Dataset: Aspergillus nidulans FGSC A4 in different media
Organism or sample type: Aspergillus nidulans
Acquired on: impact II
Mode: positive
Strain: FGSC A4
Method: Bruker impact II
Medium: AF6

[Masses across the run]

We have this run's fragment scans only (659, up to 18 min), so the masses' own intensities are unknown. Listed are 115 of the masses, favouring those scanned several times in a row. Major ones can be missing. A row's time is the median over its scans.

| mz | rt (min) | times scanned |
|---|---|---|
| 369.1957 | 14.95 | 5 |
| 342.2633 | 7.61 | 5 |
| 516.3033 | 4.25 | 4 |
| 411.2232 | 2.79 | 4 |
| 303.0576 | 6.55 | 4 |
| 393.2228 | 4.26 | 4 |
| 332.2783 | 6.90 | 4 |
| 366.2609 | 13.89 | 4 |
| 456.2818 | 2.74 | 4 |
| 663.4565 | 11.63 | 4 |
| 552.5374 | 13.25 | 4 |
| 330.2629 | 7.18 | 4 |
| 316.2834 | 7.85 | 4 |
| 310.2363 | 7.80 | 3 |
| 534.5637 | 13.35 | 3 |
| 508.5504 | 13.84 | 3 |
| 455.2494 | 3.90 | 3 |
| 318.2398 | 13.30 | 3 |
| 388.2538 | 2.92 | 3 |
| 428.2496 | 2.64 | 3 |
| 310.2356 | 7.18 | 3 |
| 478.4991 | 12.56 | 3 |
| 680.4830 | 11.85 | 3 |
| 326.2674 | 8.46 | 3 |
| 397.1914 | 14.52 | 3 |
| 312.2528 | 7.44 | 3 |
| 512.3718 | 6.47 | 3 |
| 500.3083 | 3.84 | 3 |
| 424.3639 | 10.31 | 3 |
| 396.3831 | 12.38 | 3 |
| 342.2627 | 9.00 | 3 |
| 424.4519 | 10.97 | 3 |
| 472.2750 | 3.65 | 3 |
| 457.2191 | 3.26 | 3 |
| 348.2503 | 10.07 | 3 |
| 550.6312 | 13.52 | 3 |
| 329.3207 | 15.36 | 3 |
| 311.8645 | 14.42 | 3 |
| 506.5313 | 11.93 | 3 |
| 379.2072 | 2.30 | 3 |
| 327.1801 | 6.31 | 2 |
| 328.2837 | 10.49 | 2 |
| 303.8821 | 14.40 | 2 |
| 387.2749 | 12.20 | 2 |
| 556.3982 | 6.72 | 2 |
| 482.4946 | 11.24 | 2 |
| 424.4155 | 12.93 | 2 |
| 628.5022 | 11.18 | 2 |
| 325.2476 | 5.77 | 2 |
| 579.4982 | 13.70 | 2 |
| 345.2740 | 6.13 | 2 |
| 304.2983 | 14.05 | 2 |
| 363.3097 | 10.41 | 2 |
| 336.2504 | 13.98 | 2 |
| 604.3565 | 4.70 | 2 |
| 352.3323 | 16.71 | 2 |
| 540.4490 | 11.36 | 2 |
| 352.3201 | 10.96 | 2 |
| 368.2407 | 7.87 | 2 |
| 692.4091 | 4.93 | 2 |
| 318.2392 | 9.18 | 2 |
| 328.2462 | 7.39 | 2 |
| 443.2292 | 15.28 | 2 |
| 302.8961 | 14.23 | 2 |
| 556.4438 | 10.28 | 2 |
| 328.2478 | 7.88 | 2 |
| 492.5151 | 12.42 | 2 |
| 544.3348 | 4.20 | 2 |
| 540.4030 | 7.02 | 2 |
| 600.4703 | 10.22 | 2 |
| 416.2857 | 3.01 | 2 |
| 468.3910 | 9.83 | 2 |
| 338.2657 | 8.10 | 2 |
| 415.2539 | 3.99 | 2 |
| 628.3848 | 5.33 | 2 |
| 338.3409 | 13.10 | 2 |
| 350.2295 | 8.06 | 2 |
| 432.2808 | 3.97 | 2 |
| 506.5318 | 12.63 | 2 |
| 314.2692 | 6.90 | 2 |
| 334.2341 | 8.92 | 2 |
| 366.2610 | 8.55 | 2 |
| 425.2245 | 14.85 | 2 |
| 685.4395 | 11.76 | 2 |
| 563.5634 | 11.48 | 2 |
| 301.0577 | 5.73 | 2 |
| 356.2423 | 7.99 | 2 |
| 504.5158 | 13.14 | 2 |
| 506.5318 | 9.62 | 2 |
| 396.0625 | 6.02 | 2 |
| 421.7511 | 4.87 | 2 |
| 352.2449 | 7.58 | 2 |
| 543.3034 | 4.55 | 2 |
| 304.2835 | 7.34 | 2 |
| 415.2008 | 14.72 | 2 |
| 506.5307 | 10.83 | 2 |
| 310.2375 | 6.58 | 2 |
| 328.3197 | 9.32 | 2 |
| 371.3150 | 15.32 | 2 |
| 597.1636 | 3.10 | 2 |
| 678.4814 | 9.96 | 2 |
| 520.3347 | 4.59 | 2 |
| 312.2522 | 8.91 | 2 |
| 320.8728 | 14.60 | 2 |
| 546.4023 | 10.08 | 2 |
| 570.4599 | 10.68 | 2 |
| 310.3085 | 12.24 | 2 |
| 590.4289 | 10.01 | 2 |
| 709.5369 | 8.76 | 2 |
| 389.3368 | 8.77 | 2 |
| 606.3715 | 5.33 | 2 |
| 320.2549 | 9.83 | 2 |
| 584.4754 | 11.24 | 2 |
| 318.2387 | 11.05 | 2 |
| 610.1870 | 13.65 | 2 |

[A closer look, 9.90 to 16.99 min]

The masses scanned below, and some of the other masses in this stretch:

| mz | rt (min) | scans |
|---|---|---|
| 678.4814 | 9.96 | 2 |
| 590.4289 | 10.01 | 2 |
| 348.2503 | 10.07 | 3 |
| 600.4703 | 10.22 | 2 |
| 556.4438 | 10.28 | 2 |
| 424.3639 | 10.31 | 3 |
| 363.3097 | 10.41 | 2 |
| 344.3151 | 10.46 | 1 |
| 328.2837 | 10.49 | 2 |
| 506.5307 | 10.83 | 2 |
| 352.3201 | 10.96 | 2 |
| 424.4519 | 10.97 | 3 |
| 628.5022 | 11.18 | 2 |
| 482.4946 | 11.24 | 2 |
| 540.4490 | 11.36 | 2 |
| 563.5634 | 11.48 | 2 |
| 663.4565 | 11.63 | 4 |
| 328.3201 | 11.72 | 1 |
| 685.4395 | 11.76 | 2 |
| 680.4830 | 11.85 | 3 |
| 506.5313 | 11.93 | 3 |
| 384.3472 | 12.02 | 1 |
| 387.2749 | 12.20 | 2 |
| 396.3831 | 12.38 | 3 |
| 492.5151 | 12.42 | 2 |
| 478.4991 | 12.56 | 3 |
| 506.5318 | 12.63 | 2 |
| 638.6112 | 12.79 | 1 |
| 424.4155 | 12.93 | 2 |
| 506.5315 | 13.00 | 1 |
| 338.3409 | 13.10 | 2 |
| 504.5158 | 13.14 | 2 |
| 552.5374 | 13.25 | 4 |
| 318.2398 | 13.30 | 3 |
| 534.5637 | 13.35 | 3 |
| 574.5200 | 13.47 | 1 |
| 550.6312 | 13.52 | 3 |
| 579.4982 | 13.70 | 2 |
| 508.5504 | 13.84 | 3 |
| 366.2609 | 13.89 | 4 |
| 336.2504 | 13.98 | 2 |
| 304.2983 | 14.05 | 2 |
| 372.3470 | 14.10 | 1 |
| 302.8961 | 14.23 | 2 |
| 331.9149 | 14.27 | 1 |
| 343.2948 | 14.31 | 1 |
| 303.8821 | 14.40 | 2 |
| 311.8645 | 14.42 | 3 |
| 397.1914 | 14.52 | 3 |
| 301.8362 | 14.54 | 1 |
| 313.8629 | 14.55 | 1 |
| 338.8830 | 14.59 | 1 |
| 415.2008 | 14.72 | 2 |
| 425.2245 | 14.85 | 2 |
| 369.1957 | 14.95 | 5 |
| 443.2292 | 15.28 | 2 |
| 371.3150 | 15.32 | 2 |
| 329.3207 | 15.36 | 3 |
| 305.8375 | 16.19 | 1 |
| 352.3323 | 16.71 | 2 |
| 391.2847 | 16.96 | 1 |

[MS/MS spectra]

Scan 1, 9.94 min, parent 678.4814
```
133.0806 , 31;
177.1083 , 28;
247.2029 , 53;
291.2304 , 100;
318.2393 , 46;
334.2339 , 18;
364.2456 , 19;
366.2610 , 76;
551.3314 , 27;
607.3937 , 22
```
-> Tentative composition C35H68NO11+.

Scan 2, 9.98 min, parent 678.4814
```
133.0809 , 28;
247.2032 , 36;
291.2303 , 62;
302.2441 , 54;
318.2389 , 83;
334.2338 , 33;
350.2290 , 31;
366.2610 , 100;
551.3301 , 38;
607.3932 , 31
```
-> Tentative composition C35H68NO11+.

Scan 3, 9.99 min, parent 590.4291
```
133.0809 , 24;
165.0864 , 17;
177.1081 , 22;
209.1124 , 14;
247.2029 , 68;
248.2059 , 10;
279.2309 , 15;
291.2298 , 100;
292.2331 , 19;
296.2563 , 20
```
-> Ion formula C31H60NO9+; adduct and structure open. Much of the strong signal is not assigned to this ion.

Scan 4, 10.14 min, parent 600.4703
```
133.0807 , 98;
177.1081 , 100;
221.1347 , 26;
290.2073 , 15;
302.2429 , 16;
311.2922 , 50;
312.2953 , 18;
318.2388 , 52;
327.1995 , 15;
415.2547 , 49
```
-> Tentative composition C30H66NO10+.

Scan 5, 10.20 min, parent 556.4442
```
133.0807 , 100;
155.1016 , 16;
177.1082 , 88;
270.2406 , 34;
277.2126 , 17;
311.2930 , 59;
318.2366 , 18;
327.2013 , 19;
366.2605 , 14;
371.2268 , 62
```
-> C28H62NO9+; most likely C28H58O9 as [M+NH4]+. No structure assigned. Much of the strong signal is not assigned to this ion.

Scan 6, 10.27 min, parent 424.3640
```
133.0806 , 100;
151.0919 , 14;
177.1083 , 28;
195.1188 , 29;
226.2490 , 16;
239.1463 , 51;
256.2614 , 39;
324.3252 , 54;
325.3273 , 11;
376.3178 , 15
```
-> Tentative composition C22H50NO6+.

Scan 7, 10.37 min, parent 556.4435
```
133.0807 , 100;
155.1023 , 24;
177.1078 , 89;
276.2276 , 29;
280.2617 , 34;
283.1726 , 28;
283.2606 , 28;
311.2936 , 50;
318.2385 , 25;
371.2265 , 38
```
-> Tentative composition C28H62NO9+. Much of the strong signal is not assigned to this ion.

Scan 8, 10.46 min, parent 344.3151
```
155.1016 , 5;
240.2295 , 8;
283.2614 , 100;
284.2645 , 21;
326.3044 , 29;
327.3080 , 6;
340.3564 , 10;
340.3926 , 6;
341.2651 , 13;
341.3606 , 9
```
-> Tentative composition C20H42NO3+.

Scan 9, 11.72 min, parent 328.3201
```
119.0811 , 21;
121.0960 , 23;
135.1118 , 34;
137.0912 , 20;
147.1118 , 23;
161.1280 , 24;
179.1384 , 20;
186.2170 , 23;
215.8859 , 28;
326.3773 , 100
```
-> Tentative composition C20H42NO2+. Much of the strong signal is not assigned to this ion.

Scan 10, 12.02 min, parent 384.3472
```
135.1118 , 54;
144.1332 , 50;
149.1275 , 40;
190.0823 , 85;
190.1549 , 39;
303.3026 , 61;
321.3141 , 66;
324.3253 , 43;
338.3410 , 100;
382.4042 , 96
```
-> Tentative composition C23H46NO3+. Much of the strong signal is not assigned to this ion.

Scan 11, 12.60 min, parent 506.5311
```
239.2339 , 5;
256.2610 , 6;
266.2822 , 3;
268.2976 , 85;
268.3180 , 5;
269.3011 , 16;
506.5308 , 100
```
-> Tentative composition C34H68NO+.

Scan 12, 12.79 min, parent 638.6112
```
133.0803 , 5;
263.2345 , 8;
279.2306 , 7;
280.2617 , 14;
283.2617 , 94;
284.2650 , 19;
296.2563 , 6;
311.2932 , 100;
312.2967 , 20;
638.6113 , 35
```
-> Tentative composition C40H80NO4+.

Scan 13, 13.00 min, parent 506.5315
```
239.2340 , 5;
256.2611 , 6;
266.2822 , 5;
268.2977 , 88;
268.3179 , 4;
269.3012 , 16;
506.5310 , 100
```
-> Tentative composition C34H68NO+.

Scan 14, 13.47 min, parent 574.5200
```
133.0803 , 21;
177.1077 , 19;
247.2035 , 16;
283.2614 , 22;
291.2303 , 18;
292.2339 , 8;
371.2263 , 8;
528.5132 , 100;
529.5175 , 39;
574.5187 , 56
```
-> Tentative composition C35H69NNaO3+. Another ion of the same compound would help confirm this.

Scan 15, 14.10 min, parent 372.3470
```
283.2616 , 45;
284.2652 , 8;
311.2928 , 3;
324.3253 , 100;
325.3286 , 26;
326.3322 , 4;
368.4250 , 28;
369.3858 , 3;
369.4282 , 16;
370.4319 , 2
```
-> Tentative composition C22H46NO3+.

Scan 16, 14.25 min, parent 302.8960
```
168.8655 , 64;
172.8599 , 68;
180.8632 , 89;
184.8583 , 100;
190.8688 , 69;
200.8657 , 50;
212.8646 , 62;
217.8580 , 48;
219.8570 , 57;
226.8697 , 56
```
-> Reads as inorganic or metal-containing ion.

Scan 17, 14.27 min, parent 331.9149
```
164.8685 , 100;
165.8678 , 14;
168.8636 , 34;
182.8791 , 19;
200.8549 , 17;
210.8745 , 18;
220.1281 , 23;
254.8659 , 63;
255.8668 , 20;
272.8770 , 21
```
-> Reads as inorganic or metal-containing ion.

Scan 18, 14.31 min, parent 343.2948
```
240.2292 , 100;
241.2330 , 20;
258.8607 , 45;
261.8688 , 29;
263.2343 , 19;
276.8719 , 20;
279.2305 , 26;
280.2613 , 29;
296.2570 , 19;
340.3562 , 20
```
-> Tentative composition C19H39N2O3+. Much of the strong signal is not assigned to this ion.

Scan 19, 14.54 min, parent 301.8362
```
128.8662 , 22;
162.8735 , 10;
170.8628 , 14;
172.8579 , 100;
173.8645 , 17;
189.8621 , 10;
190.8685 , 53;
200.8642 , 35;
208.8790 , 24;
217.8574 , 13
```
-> Reads as inorganic or metal-containing ion.

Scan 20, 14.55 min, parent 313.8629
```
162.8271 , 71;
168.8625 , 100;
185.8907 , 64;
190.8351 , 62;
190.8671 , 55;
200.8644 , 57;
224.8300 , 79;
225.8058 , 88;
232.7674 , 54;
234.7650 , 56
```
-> Reads as inorganic or metal-containing ion.

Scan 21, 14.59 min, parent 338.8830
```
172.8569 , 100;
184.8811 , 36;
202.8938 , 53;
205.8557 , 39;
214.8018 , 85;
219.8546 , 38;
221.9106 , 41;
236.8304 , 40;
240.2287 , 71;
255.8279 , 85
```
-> Reads as inorganic or metal-containing ion.

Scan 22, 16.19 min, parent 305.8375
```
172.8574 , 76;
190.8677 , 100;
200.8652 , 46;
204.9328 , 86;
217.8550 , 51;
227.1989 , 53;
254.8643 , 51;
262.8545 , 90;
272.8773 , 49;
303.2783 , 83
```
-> Reads as inorganic or metal-containing ion.

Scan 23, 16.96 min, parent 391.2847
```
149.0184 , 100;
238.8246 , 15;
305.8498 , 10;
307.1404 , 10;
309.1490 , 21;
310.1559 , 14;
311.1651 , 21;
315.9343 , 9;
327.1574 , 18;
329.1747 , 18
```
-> Tentative composition C24H39O4+. Much of the strong signal is not assigned to this ion.

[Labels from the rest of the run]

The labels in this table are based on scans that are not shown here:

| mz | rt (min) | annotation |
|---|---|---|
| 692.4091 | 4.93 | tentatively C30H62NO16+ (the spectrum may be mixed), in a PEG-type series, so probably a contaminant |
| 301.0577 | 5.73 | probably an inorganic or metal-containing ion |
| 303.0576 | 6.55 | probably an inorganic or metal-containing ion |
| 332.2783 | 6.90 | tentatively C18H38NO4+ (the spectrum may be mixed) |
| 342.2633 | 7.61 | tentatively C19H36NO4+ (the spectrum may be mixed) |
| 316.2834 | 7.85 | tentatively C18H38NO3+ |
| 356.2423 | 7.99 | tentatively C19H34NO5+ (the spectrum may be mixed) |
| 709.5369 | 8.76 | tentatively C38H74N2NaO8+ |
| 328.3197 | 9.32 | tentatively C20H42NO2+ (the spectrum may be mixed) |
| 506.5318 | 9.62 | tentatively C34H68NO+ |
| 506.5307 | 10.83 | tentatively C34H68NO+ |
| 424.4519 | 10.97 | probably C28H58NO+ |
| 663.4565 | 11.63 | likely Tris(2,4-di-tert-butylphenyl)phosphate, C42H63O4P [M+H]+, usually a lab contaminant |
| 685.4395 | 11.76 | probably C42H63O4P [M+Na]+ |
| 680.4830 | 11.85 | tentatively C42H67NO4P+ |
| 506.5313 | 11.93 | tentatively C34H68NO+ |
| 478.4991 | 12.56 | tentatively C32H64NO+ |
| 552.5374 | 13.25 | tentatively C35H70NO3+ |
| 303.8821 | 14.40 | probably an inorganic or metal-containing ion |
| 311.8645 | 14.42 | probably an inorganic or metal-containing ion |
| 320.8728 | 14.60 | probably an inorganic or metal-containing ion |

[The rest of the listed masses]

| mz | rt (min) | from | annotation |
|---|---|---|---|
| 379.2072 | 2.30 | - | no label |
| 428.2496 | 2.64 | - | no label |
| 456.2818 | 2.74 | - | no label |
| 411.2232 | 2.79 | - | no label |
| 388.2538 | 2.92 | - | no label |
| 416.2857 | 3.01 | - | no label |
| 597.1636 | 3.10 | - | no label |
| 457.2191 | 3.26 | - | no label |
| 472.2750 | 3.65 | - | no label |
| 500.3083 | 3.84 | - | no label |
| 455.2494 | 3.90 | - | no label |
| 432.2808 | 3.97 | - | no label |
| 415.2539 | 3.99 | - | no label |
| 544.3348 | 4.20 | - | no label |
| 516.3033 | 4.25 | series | probably a PEG-type polymer or detergent, one of a series with steps of C2H4O |
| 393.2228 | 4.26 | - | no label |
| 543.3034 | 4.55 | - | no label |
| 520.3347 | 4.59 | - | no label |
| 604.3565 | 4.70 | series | probably a PEG-type polymer or detergent, one of a series with steps of C2H4O |
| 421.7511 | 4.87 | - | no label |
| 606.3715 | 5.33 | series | probably a PEG-type polymer or detergent, one of a series with steps of C2H4O |
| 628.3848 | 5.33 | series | probably a PEG-type polymer or detergent, one of a series with steps of C2H4O |
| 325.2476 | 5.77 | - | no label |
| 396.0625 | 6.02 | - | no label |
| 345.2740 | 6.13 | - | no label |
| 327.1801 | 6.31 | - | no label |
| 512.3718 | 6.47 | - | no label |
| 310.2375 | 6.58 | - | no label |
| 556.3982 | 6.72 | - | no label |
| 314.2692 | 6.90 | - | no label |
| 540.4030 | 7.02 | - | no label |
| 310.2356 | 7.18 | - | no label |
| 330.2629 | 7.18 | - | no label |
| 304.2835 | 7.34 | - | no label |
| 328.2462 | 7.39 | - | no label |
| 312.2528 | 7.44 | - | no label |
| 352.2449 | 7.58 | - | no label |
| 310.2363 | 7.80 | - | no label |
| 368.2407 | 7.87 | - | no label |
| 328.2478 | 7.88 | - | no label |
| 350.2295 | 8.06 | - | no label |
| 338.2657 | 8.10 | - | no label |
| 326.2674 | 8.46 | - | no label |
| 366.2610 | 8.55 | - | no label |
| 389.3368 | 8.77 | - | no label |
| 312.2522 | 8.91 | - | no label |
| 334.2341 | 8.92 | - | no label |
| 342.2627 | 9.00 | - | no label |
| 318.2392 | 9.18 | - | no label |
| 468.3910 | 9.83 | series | probably a PEG-type polymer or detergent, one of a series with steps of C2H4O |
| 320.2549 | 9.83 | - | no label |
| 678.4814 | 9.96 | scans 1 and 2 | tentatively C35H68NO11+, in a PEG-type series, so probably a contaminant |
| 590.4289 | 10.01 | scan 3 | probably C31H60NO9+ (the spectrum may be mixed), in a PEG-type series, so probably a contaminant |
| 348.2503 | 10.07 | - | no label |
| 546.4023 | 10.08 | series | probably a PEG-type polymer or detergent, one of a series with steps of C2H4O |
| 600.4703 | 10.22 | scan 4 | tentatively C30H66NO10+, in a PEG-type series, so probably a contaminant |
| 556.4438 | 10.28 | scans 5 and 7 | probably C28H58O9 [M+NH4]+ (the spectrum may be mixed), in a PEG-type series, so probably a contaminant |
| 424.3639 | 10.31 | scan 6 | tentatively C22H50NO6+, in a PEG-type series, so probably a contaminant |
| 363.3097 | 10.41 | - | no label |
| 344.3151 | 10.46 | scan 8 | tentatively C20H42NO3+ |
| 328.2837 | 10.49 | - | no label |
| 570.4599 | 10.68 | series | probably a PEG-type polymer or detergent, one of a series with steps of C2H4O |
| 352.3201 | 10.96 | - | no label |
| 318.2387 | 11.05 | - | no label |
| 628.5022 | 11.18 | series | probably a PEG-type polymer or detergent, one of a series with steps of C2H4O |
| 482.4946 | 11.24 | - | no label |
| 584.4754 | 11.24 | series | probably a PEG-type polymer or detergent, one of a series with steps of C2H4O |
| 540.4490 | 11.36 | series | probably a PEG-type polymer or detergent, one of a series with steps of C2H4O |
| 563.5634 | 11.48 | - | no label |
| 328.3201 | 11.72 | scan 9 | tentatively C20H42NO2+ (the spectrum may be mixed) |
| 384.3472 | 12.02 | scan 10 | tentatively C23H46NO3+ (the spectrum may be mixed) |
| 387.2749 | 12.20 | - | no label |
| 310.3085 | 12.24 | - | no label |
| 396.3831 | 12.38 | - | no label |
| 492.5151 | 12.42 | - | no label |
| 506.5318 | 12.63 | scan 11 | tentatively C34H68NO+ |
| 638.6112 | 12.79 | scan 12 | tentatively C40H80NO4+ |
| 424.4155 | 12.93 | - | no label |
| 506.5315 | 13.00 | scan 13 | tentatively C34H68NO+ |
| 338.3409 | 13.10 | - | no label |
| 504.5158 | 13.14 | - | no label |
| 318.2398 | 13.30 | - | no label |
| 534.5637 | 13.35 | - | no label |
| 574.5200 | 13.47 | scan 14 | tentatively C35H69NNaO3+ |
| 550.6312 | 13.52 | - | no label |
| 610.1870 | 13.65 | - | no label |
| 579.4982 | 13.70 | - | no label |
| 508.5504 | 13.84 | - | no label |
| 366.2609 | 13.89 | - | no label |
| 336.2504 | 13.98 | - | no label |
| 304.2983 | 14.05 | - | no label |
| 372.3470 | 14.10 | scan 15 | tentatively C22H46NO3+ |
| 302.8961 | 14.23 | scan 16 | probably an inorganic or metal-containing ion |
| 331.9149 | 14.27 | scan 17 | probably an inorganic or metal-containing ion |
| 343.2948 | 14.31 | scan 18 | tentatively C19H39N2O3+ (the spectrum may be mixed) |
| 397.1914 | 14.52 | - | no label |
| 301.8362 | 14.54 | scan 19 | probably an inorganic or metal-containing ion |
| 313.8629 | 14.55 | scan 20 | probably an inorganic or metal-containing ion |
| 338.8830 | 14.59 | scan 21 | probably an inorganic or metal-containing ion |
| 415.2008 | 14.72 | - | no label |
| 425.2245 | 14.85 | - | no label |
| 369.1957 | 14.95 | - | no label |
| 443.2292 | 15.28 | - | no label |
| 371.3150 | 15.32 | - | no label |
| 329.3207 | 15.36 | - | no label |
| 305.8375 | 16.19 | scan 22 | probably an inorganic or metal-containing ion |
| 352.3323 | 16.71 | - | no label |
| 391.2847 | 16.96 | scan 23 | tentatively C24H39O4+ (the spectrum may be mixed) |